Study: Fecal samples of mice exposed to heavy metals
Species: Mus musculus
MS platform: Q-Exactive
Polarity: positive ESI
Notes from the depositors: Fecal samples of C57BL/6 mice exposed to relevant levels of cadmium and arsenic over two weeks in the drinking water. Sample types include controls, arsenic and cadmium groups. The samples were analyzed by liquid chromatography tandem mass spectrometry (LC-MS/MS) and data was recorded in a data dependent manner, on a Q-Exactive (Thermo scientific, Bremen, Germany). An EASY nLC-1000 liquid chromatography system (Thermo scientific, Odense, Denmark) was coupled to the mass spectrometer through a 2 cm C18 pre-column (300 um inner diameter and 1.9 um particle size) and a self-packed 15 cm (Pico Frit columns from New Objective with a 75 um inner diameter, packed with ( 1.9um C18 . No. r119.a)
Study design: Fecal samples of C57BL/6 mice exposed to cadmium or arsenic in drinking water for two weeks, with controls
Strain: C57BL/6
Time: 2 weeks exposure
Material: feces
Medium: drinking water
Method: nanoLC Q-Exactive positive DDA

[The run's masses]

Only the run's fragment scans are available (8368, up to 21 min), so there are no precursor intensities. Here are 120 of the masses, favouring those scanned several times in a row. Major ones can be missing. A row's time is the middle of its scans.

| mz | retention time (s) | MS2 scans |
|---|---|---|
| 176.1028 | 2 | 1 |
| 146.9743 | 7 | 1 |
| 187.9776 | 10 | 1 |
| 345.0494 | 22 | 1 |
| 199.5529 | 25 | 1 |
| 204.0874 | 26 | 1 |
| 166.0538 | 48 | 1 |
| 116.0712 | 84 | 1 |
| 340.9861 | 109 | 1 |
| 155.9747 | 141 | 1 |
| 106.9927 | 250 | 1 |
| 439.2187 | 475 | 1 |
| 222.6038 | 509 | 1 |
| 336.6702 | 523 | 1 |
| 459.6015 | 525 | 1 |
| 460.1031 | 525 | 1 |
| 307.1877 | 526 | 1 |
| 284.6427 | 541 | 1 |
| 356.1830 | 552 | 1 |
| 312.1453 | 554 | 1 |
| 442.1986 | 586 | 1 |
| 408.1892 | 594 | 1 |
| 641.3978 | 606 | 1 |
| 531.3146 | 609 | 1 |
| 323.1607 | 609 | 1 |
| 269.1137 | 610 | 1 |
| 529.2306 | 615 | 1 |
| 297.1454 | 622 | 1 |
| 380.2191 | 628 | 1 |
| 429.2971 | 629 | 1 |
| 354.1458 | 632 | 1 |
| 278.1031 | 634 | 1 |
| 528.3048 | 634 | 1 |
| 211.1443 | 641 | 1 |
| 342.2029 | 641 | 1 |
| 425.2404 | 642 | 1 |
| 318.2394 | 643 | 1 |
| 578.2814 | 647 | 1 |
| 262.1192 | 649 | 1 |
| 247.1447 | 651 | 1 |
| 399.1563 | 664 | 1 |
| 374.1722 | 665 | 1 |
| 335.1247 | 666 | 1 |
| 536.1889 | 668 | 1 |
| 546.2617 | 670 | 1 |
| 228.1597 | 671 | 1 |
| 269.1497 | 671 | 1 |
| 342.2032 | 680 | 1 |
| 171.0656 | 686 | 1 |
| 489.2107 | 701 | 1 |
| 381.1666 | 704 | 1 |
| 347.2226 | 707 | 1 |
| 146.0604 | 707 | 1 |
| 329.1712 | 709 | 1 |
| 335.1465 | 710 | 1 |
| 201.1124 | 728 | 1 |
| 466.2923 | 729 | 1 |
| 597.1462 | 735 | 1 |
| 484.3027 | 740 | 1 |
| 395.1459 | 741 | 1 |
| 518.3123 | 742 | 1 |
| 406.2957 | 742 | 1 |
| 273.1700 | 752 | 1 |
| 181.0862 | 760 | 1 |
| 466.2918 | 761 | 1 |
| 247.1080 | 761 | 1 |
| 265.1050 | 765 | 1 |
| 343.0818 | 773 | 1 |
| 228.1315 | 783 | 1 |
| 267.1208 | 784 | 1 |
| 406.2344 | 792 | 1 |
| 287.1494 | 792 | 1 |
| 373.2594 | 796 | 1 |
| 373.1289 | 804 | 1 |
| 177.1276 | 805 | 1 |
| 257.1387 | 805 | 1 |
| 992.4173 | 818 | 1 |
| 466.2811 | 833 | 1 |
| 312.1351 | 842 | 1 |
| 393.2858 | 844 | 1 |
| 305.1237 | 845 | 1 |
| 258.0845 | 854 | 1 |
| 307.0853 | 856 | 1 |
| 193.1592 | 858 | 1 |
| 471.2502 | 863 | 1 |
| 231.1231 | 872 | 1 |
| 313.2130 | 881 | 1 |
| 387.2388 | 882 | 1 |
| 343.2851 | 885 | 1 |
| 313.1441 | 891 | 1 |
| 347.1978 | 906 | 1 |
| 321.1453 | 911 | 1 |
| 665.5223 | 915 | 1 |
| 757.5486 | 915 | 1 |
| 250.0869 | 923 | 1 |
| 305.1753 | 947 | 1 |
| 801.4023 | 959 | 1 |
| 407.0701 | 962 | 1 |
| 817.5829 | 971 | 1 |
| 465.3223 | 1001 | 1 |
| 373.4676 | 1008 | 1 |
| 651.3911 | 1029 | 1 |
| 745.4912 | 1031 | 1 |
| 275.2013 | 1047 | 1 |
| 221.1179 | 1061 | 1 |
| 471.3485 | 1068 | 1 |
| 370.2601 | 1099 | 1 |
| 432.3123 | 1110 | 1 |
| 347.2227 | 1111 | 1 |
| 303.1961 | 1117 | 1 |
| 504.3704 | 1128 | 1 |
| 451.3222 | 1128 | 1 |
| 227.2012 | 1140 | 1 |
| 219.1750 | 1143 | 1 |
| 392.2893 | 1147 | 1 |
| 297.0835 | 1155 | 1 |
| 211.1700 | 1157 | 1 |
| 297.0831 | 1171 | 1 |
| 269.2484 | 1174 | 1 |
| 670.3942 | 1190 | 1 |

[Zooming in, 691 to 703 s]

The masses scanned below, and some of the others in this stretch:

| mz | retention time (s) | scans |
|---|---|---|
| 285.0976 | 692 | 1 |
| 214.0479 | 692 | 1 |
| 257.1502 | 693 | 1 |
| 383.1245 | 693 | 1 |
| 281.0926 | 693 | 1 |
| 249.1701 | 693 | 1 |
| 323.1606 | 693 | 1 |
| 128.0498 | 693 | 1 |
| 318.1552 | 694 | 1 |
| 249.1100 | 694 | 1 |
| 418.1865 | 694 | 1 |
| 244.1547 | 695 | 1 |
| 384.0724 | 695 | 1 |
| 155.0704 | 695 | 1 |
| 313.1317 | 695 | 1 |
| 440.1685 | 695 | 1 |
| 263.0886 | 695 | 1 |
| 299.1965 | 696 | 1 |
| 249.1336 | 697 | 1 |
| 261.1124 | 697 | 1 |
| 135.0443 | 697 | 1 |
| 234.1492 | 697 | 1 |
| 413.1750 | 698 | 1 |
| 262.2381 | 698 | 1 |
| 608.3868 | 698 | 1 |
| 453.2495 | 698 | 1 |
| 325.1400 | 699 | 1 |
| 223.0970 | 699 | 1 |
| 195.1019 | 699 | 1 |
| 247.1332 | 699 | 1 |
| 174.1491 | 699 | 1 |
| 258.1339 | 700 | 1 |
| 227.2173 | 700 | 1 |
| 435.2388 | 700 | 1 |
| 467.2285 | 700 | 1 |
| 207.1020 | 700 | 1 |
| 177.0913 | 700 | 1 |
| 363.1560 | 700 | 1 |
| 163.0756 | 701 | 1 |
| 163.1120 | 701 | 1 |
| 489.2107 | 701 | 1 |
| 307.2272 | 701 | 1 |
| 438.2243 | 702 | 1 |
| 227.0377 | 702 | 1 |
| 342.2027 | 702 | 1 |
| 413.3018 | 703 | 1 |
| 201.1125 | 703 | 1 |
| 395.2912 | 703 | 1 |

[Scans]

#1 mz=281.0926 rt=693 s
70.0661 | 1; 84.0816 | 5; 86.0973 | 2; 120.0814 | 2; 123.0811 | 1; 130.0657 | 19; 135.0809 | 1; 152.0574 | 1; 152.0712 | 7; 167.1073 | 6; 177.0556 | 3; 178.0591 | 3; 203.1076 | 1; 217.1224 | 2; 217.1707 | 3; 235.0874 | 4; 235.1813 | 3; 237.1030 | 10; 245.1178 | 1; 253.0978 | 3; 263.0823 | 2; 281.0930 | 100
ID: Formula C16H12N2O3 ([M+H]+), rings plus double bonds: 12. No structure assigned.
Fragment ions:
  m/z 130.0657 C9H8N+
  m/z 177.0556 C10H9O3+
  m/z 235.0874 C15H11N2O+ (CH2O2 lost)
  m/z 237.1030 C15H13N2O+ (CO2 lost)
  m/z 253.0978 C15H13N2O2+ (CO lost)
  m/z 263.0823 C16H11N2O2+ (H2O lost)
  m/z 281.0930 C16H13N2O3+ precursor

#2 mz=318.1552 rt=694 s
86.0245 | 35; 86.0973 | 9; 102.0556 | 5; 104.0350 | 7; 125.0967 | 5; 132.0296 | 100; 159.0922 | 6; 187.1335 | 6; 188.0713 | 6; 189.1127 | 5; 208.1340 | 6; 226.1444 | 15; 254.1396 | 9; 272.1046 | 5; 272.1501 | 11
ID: Ion formula C14H24NO7+; adduct and structure open. Estimated probability 0.91. Likely class: Carboxylic acids and derivatives. Possibly formed in the source.
Fragment ions:
  m/z 86.0245 C3H4NO2+
  m/z 86.0973 C5H12N+
  m/z 102.0556 C4H8NO2+
  m/z 104.0350 C3H6NO3+
  m/z 125.0967 C8H13O+
  m/z 132.0296 C4H6NO4+
  m/z 187.1335 C10H19O3+
  m/z 188.0713 C11H10NO2+
  m/z 189.1127 C9H17O4+
  m/z 208.1340 C12H18NO2+
  m/z 226.1444 C12H20NO3+ (C2H4O4 lost)
  m/z 254.1396 C13H20NO4+ (CH2O2 + H2O lost)
  m/z 272.1501 C13H22NO5+ (CH2O2 lost)

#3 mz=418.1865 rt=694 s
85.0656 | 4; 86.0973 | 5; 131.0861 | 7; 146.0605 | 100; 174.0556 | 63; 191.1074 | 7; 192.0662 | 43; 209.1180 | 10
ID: Ranked ion formulas (unconfirmed): C22H28NO7+, score 0.71. Under C22H28NO7+: fragments: 209.1180 C12H17O3+, 192.0662 C10H10NO3+, 191.1074 C12H15O2+, 174.0556 C10H8NO2+, 131.0861 C10H11+, 85.0656 C5H9O+.

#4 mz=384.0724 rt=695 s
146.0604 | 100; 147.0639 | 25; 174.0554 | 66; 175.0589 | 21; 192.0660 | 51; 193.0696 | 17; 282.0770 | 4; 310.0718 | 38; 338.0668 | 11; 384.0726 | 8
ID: Precursor loses CH2O2 to 338.0668, C2H2O3 to 310.0718. Ranked ion formulas (unconfirmed): C11H18N3O10S+, score 0.55. The first would be C11H17N3O10S as [M+H]+. Under C11H18N3O10S+: assigned ions: 338.0668 C10H16N3O8S+, 310.0718 C9H16N3O7S+, 282.0770 C8H16N3O6S+, 192.0660 C10H10NO3+, 174.0554 C10H8NO2+, 146.0604 C9H8NO+.

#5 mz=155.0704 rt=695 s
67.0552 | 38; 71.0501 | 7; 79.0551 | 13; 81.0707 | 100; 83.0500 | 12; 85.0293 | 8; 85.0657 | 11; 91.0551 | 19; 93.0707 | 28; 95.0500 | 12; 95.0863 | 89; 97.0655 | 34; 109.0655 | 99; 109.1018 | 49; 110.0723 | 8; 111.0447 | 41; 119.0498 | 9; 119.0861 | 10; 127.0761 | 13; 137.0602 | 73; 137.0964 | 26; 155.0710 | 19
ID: Level 3: related to the [M+H]+ ion of 2-(hydroxymethyl)benzoic acid, O=C(O)c1ccccc1CO, with +H2 (+2.0157 Da). That gives C8H10O3 ([M+H]+). Probably two more hydrogens (a reduced form); the site is not known. The link is tentative.
Fragment ions:
  m/z 67.0552 C5H7+ (C3H4O3 lost)
  m/z 71.0501 C4H7O+ (C4H4O2 lost)
  m/z 79.0551 C6H7+ (C2H4O3 lost)
  m/z 81.0707 C6H9+ (C2H2O3 lost)
  m/z 83.0500 C5H7O+ (C3H4O2 lost)
  m/z 85.0293 C4H5O2+ (C4H6O lost)
  m/z 85.0657 C5H9O+ (C3H2O2 lost)
  m/z 91.0551 C7H7+ (CH2O2 + H2O lost)
  m/z 93.0707 C7H9+ (CH2O3 lost)
  m/z 95.0500 C6H7O+ (C2H4O2 lost)
  m/z 97.0655 C6H9O+ (C2H2O2 lost)
  m/z 109.0655 C7H9O+ (CH2O2 lost)
  m/z 111.0447 C6H7O2+ (C2H4O lost)
  m/z 127.0761 C7H11O2+ (CO lost)
  m/z 137.0602 C8H9O2+ (H2O lost)
  m/z 155.0710 C8H11O3+ precursor

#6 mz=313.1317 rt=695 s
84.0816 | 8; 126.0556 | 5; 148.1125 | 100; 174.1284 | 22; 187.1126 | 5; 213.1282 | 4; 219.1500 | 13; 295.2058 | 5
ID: Low-mass fragments fit 174.1284 C12H16N+, 148.1125 C10H14N+, 126.0556 C6H8NO2+, 84.0816 C5H10N+.

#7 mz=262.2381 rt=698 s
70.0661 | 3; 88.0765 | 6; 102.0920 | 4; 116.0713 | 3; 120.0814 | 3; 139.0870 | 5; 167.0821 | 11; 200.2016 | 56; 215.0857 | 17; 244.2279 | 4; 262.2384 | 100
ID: Ion C14H32NO3+, likely [M+H]+ of C14H31NO3; structure open. Estimated probability 0.81.
Fragment ions:
  m/z 70.0661 C4H8N+
  m/z 88.0765 C4H10NO+
  m/z 102.0920 C5H12NO+
  m/z 116.0713 C5H10NO2+
  m/z 200.2016 C12H26NO+ (C2H6O2 lost)
  m/z 244.2279 C14H30NO2+ (H2O lost)
  m/z 262.2384 C14H32NO3+ precursor

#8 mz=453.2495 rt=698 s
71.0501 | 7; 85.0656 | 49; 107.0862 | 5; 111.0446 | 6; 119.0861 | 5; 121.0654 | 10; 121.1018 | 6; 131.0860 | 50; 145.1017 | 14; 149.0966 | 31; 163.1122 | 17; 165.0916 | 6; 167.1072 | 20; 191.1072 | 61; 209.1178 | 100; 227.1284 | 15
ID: Ion formula probably C24H37O8+. Estimated probability 0.81.
Fragment ions:
  m/z 71.0501 C4H7O+
  m/z 85.0656 C5H9O+
  m/z 107.0862 C8H11+
  m/z 111.0446 C6H7O2+
  m/z 119.0861 C9H11+
  m/z 121.0654 C8H9O+
  m/z 121.1018 C9H13+
  m/z 131.0860 C10H11+
  m/z 145.1017 C11H13+
  m/z 149.0966 C10H13O+
  m/z 163.1122 C11H15O+
  m/z 165.0916 C10H13O2+
  m/z 167.1072 C10H15O2+
  m/z 191.1072 C12H15O2+
  m/z 209.1178 C12H17O3+
  m/z 227.1284 C12H19O4+

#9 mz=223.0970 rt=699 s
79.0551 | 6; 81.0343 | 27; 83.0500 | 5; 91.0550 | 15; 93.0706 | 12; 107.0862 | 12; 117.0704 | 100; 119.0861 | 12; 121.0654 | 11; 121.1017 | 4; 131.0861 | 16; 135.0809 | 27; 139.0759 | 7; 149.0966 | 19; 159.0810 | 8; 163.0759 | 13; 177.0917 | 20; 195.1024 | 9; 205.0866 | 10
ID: Ion formula C12H15O4+; adduct and structure open. Estimated probability 1.00.
Fragment ions:
  m/z 79.0551 C6H7+
  m/z 81.0343 C5H5O+
  m/z 83.0500 C5H7O+
  m/z 91.0550 C7H7+
  m/z 93.0706 C7H9+
  m/z 107.0862 C8H11+
  m/z 117.0704 C9H9+
  m/z 119.0861 C9H11+
  m/z 121.0654 C8H9O+
  m/z 121.1017 C9H13+
  m/z 131.0861 C10H11+ (C2H4O4 lost)
  m/z 135.0809 C9H11O+ (C3H4O3 lost)
  m/z 139.0759 C8H11O2+ (C4H4O2 lost)
  m/z 149.0966 C10H13O+ (C2H2O3 lost)
  m/z 159.0810 C11H11O+ (CH2O2 + H2O lost)
  m/z 163.0759 C10H11O2+ (C2H4O2 lost)
  m/z 177.0917 C11H13O2+ (CH2O2 lost)
  m/z 195.1024 C11H15O3+ (CO lost)
  m/z 205.0866 C12H13O3+ (H2O lost)

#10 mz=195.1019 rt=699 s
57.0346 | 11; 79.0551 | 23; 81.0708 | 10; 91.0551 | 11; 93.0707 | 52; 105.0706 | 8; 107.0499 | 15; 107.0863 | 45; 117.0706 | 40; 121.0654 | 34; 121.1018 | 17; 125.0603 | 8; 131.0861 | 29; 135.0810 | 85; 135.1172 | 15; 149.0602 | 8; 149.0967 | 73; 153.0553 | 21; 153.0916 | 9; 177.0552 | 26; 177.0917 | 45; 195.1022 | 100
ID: Ion formula C11H15O3+; adduct and structure open. Estimated probability 1.00.
Fragment ions:
  m/z 57.0346 C3H5O+
  m/z 79.0551 C6H7+
  m/z 81.0708 C6H9+
  m/z 91.0551 C7H7+
  m/z 93.0707 C7H9+
  m/z 105.0706 C8H9+ (C3H6O3 lost)
  m/z 107.0499 C7H7O+ (C4H8O2 lost)
  m/z 107.0863 C8H11+ (C3H4O3 lost)
  m/z 117.0706 C9H9+ (C2H6O3 lost)
  m/z 121.0654 C8H9O+ (C3H6O2 lost)
  m/z 121.1018 C9H13+ (C2H2O3 lost)
  m/z 125.0603 C7H9O2+ (C4H6O lost)
  m/z 131.0861 C10H11+ (CH2O2 + H2O lost)
  m/z 135.0810 C9H11O+ (C2H4O2 lost)
  m/z 149.0602 C9H9O2+ (C2H6O lost)
  m/z 149.0967 C10H13O+ (CH2O2 lost)
  m/z 153.0553 C8H9O3+ (C3H6 lost)
  m/z 153.0916 C9H13O2+ (C2H2O lost)
  m/z 177.0917 C11H13O2+ (H2O lost)
  m/z 195.1022 C11H15O3+ precursor

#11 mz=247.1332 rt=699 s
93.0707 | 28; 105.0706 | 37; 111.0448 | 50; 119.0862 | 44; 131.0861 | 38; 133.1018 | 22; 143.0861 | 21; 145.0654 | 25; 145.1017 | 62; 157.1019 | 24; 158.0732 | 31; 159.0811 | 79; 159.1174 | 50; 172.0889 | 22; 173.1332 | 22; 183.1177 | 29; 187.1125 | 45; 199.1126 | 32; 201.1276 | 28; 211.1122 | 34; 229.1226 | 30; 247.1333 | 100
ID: Ion formula C15H19O3+; adduct and structure open. Estimated probability 1.00.
Fragment ions:
  m/z 93.0707 C7H9+
  m/z 105.0706 C8H9+
  m/z 111.0448 C6H7O2+
  m/z 119.0862 C9H11+
  m/z 131.0861 C10H11+
  m/z 133.1018 C10H13+
  m/z 143.0861 C11H11+
  m/z 145.0654 C10H9O+
  m/z 145.1017 C11H13+
  m/z 157.1019 C12H13+ (C3H6O3 lost)
  m/z 158.0732 C11H10O+•
  m/z 159.0811 C11H11O+ (C4H8O2 lost)
  m/z 159.1174 C12H15+ (C3H4O3 lost)
  m/z 172.0889 C12H12O+•
  m/z 173.1332 C13H17+ (C2H2O3 lost)
  m/z 183.1177 C14H15+ (CH2O2 + H2O lost)
  m/z 187.1125 C13H15O+ (C2H4O2 lost)
  m/z 199.1126 C14H15O+ (CH4O2 lost)
  m/z 201.1276 C14H17O+ (CH2O2 lost)
  m/z 211.1122 C15H15O+ (2 H2O lost)
  m/z 229.1226 C15H17O2+ (H2O lost)
  m/z 247.1333 C15H19O3+ precursor

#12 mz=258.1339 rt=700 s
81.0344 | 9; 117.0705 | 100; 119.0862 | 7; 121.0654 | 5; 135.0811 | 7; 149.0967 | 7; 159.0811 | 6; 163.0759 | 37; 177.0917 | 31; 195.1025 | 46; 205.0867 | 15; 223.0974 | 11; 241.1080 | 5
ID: Ion formula C12H20NO5+; adduct and structure open. Estimated probability 1.00.
Fragment ions:
  m/z 81.0344 C5H5O+
  m/z 117.0705 C9H9+
  m/z 119.0862 C9H11+
  m/z 121.0654 C8H9O+
  m/z 135.0811 C9H11O+
  m/z 149.0967 C10H13O+
  m/z 159.0811 C11H11O+
  m/z 163.0759 C10H11O2+
  m/z 177.0917 C11H13O2+
  m/z 195.1025 C11H15O3+ (CH5NO2 lost)
  m/z 205.0867 C12H13O3+ (2 H2O + NH3 lost)
  m/z 223.0974 C12H15O4+ (H2O + NH3 lost)
  m/z 241.1080 C12H17O5+ (NH3 lost)

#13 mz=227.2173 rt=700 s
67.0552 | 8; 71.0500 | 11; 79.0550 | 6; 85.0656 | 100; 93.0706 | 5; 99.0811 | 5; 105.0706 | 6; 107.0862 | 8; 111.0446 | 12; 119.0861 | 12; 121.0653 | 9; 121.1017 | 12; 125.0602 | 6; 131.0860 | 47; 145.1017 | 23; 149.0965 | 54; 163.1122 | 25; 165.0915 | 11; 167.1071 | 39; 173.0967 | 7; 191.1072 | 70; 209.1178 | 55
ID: Unassigned.

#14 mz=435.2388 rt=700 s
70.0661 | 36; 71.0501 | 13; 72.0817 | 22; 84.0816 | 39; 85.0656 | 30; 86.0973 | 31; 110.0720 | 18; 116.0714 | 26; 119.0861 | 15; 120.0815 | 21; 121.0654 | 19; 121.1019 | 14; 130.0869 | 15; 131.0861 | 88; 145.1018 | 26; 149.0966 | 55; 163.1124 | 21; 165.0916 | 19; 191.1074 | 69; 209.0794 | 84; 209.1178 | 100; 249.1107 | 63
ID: Low-mass fragments fit 145.1018 C11H13+, 131.0861 C10H11+, 130.0869 C6H12NO2+, 121.1019 C9H13+, 121.0654 C8H9O+, 120.0815 C8H10N+, 119.0861 C9H11+, 116.0714 C5H10NO2+, 110.0720 C5H8N3+, 86.0973 C5H12N+, 85.0656 C5H9O+, 84.0816 C5H10N+, 72.0817 C4H10N+, 71.0501 C4H7O+, 70.0661 C4H8N+. Often a marker: 120.0815 (phenylalanine immonium), 110.0720 (histidine immonium), 86.0973 (leucine or isoleucine immonium); isomers are possible.

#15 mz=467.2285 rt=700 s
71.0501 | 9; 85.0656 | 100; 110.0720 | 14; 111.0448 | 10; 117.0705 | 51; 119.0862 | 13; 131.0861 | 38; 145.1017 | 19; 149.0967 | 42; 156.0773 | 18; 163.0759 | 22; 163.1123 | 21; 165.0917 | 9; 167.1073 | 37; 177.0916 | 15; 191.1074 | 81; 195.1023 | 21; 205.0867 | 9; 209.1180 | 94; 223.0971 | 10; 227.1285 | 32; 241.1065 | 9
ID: Ion formula probably C24H35O9+. Another ion of the same compound would help confirm this. Estimated probability 0.60.
Fragment ions:
  m/z 71.0501 C4H7O+
  m/z 85.0656 C5H9O+
  m/z 111.0448 C6H7O2+
  m/z 117.0705 C9H9+
  m/z 119.0862 C9H11+
  m/z 131.0861 C10H11+
  m/z 145.1017 C11H13+
  m/z 149.0967 C10H13O+
  m/z 163.0759 C10H11O2+
  m/z 163.1123 C11H15O+
  m/z 165.0917 C10H13O2+
  m/z 167.1073 C10H15O2+
  m/z 177.0916 C11H13O2+
  m/z 191.1074 C12H15O2+
  m/z 195.1023 C11H15O3+
  m/z 205.0867 C12H13O3+
  m/z 209.1180 C12H17O3+
  m/z 223.0971 C12H15O4+
  m/z 227.1285 C12H19O4+

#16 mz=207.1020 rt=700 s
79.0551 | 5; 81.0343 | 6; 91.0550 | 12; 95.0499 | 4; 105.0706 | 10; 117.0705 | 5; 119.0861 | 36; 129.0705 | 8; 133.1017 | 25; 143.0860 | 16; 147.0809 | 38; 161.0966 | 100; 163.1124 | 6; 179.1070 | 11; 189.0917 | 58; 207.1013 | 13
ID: Ion formula C12H15O3+; adduct and structure open. Estimated probability 1.00.
Fragment ions:
  m/z 79.0551 C6H7+
  m/z 81.0343 C5H5O+
  m/z 91.0550 C7H7+
  m/z 95.0499 C6H7O+
  m/z 105.0706 C8H9+
  m/z 117.0705 C9H9+ (C3H6O3 lost)
  m/z 119.0861 C9H11+ (C3H4O3 lost)
  m/z 129.0705 C10H9+ (C2H6O3 lost)
  m/z 133.1017 C10H13+ (C2H2O3 lost)
  m/z 143.0860 C11H11+ (CH2O2 + H2O lost)
  m/z 147.0809 C10H11O+ (C2H4O2 lost)
  m/z 161.0966 C11H13O+ (CH2O2 lost)
  m/z 163.1124 C11H15O+ (CO2 lost)
  m/z 179.1070 C11H15O2+ (CO lost)
  m/z 189.0917 C12H13O2+ (H2O lost)
  m/z 207.1013 C12H15O3+ precursor

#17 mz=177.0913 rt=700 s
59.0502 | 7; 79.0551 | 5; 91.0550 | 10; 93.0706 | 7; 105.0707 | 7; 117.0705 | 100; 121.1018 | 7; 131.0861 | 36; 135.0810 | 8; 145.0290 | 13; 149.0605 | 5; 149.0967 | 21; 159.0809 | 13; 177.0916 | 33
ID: Ion formula C11H13O2+; adduct and structure open. Estimated probability 1.00.
Fragment ions:
  m/z 59.0502 C3H7O+
  m/z 79.0551 C6H7+ (C5H6O2 lost)
  m/z 91.0550 C7H7+ (C4H6O2 lost)
  m/z 93.0706 C7H9+ (C4H4O2 lost)
  m/z 105.0707 C8H9+ (C3H4O2 lost)
  m/z 117.0705 C9H9+ (C2H4O2 lost)
  m/z 121.1018 C9H13+ (C2O2 lost)
  m/z 131.0861 C10H11+ (CH2O2 lost)
  m/z 135.0810 C9H11O+ (C2H2O lost)
  m/z 149.0605 C9H9O2+ (C2H4 lost)
  m/z 149.0967 C10H13O+ (CO lost)
  m/z 159.0809 C11H11O+ (H2O lost)
  m/z 177.0916 C11H13O2+ precursor

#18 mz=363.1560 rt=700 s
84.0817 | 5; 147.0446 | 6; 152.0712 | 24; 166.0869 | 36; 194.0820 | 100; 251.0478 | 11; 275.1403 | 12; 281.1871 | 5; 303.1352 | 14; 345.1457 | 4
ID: Ion formula C18H23N2O6+; adduct and structure open. Estimated probability 0.97.
Fragment ions:
  m/z 84.0817 C5H10N+
  m/z 147.0446 C9H7O2+
  m/z 152.0712 C8H10NO2+
  m/z 166.0869 C9H12NO2+
  m/z 194.0820 C10H12NO3+
  m/z 275.1403 C15H19N2O3+ (C3H4O3 lost)
  m/z 303.1352 C16H19N2O4+ (C2H4O2 lost)
  m/z 345.1457 C18H21N2O5+ (H2O lost)

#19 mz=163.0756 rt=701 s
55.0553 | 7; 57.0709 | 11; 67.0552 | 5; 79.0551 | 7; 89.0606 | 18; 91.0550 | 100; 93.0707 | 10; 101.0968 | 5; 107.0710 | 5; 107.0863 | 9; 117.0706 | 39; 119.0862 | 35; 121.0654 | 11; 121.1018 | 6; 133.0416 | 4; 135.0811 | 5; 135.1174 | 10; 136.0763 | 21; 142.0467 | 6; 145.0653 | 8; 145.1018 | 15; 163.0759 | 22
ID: Ion formula C10H11O2+; adduct and structure open. Estimated probability 0.98.
Fragment ions:
  m/z 55.0553 C4H7+
  m/z 67.0552 C5H7+ (C5H4O2 lost)
  m/z 79.0551 C6H7+ (C4H4O2 lost)
  m/z 91.0550 C7H7+ (C3H4O2 lost)
  m/z 93.0707 C7H9+ (C3H2O2 lost)
  m/z 107.0863 C8H11+ (C2O2 lost)
  m/z 117.0706 C9H9+ (CH2O2 lost)
  m/z 119.0862 C9H11+ (CO2 lost)
  m/z 121.0654 C8H9O+ (C2H2O lost)
  m/z 135.0811 C9H11O+ (CO lost)
  m/z 145.0653 C10H9O+ (H2O lost)
  m/z 163.0759 C10H11O2+ precursor

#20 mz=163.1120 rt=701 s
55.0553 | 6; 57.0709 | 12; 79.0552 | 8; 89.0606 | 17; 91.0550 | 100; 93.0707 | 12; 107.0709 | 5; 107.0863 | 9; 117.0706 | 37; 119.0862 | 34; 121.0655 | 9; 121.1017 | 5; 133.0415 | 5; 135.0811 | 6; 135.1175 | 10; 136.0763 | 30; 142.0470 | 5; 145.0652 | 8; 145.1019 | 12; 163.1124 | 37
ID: Ion formula C11H15O+; adduct and structure open. Possibly formed in the source. Estimated probability 1.00.
Fragment ions:
  m/z 55.0553 C4H7+
  m/z 57.0709 C4H9+
  m/z 79.0552 C6H7+ (C5H8O lost)
  m/z 91.0550 C7H7+ (C4H8O lost)
  m/z 93.0707 C7H9+ (C4H6O lost)
  m/z 107.0863 C8H11+ (C3H4O lost)
  m/z 117.0706 C9H9+ (C2H6O lost)
  m/z 119.0862 C9H11+ (C2H4O lost)
  m/z 121.0655 C8H9O+ (C3H6 lost)
  m/z 121.1017 C9H13+ (C2H2O lost)
  m/z 135.0811 C9H11O+ (C2H4 lost)
  m/z 135.1175 C10H15+ (CO lost)
  m/z 145.1019 C11H13+ (H2O lost)
  m/z 163.1124 C11H15O+ precursor

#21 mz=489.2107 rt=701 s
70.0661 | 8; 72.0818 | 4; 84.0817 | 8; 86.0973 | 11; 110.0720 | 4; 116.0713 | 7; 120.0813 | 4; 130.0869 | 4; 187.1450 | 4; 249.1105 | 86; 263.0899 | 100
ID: Low-mass fragments fit 116.0713 C5H10NO2+, 86.0973 C5H12N+, 84.0817 C5H10N+, 70.0661 C4H8N+. Ranked ion formulas (unconfirmed): C21H33N2O11+, score 0.09.

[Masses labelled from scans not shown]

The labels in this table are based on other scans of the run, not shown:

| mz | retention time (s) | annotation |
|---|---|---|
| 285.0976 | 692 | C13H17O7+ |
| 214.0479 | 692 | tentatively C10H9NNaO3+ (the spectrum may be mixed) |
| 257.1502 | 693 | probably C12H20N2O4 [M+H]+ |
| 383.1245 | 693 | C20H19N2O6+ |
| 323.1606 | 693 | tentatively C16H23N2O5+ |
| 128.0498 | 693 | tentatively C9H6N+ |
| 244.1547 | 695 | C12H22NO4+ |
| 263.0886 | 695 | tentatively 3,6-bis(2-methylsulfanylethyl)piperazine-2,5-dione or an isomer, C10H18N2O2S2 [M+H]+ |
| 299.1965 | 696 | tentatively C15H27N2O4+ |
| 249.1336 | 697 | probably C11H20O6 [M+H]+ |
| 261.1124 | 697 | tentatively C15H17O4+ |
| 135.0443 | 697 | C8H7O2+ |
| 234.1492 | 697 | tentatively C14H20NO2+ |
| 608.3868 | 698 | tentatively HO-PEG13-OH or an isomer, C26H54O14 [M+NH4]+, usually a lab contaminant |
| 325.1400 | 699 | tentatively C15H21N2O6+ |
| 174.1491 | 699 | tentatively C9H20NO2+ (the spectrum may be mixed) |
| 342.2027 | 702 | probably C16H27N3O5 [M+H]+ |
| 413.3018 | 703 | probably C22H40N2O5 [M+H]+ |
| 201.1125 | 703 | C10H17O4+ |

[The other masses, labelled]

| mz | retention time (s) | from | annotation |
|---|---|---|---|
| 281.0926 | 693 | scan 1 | probably C16H12N2O3 [M+H]+ |
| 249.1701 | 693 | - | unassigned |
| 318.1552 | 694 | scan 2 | C14H24NO7+ |
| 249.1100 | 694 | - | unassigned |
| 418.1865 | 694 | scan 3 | unassigned |
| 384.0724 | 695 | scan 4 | unassigned |
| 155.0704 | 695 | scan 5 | probably C8H10O3 [M+H]+ |
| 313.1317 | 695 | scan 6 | unassigned |
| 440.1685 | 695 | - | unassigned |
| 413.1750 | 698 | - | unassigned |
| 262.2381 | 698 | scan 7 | probably C14H31NO3 [M+H]+ |
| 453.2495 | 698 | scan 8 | tentatively C24H37O8+ |
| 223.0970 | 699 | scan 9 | C12H15O4+ |
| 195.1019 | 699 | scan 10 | C11H15O3+ |
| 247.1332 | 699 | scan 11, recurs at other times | C15H19O3+ (perhaps background, or a peak's tail) |
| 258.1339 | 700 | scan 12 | C12H20NO5+ |
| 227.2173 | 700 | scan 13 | unassigned |
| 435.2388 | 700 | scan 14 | unassigned |
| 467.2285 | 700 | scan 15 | tentatively C24H35O9+ |
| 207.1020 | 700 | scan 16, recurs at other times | C12H15O3+ (perhaps background, or a peak's tail) |
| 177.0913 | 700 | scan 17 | C11H13O2+ |
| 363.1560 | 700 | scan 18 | C18H23N2O6+ |
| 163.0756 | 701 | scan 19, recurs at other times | C10H11O2+ (perhaps background, or a peak's tail) |
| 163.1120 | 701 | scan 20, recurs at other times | C11H15O+ (perhaps background, or a peak's tail) |
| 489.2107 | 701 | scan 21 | unassigned |
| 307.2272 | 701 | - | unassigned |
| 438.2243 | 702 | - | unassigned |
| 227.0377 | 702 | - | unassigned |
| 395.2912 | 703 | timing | probably [M+H-H2O]+ of the molecule that gives 413.3018 (C22H40N2O5) |

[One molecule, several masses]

- At 703 s, 2 masses probably come from one molecule, C22H40N2O5: 413.3018 [M+H]+ and 395.2912 [M+H-H2O]+.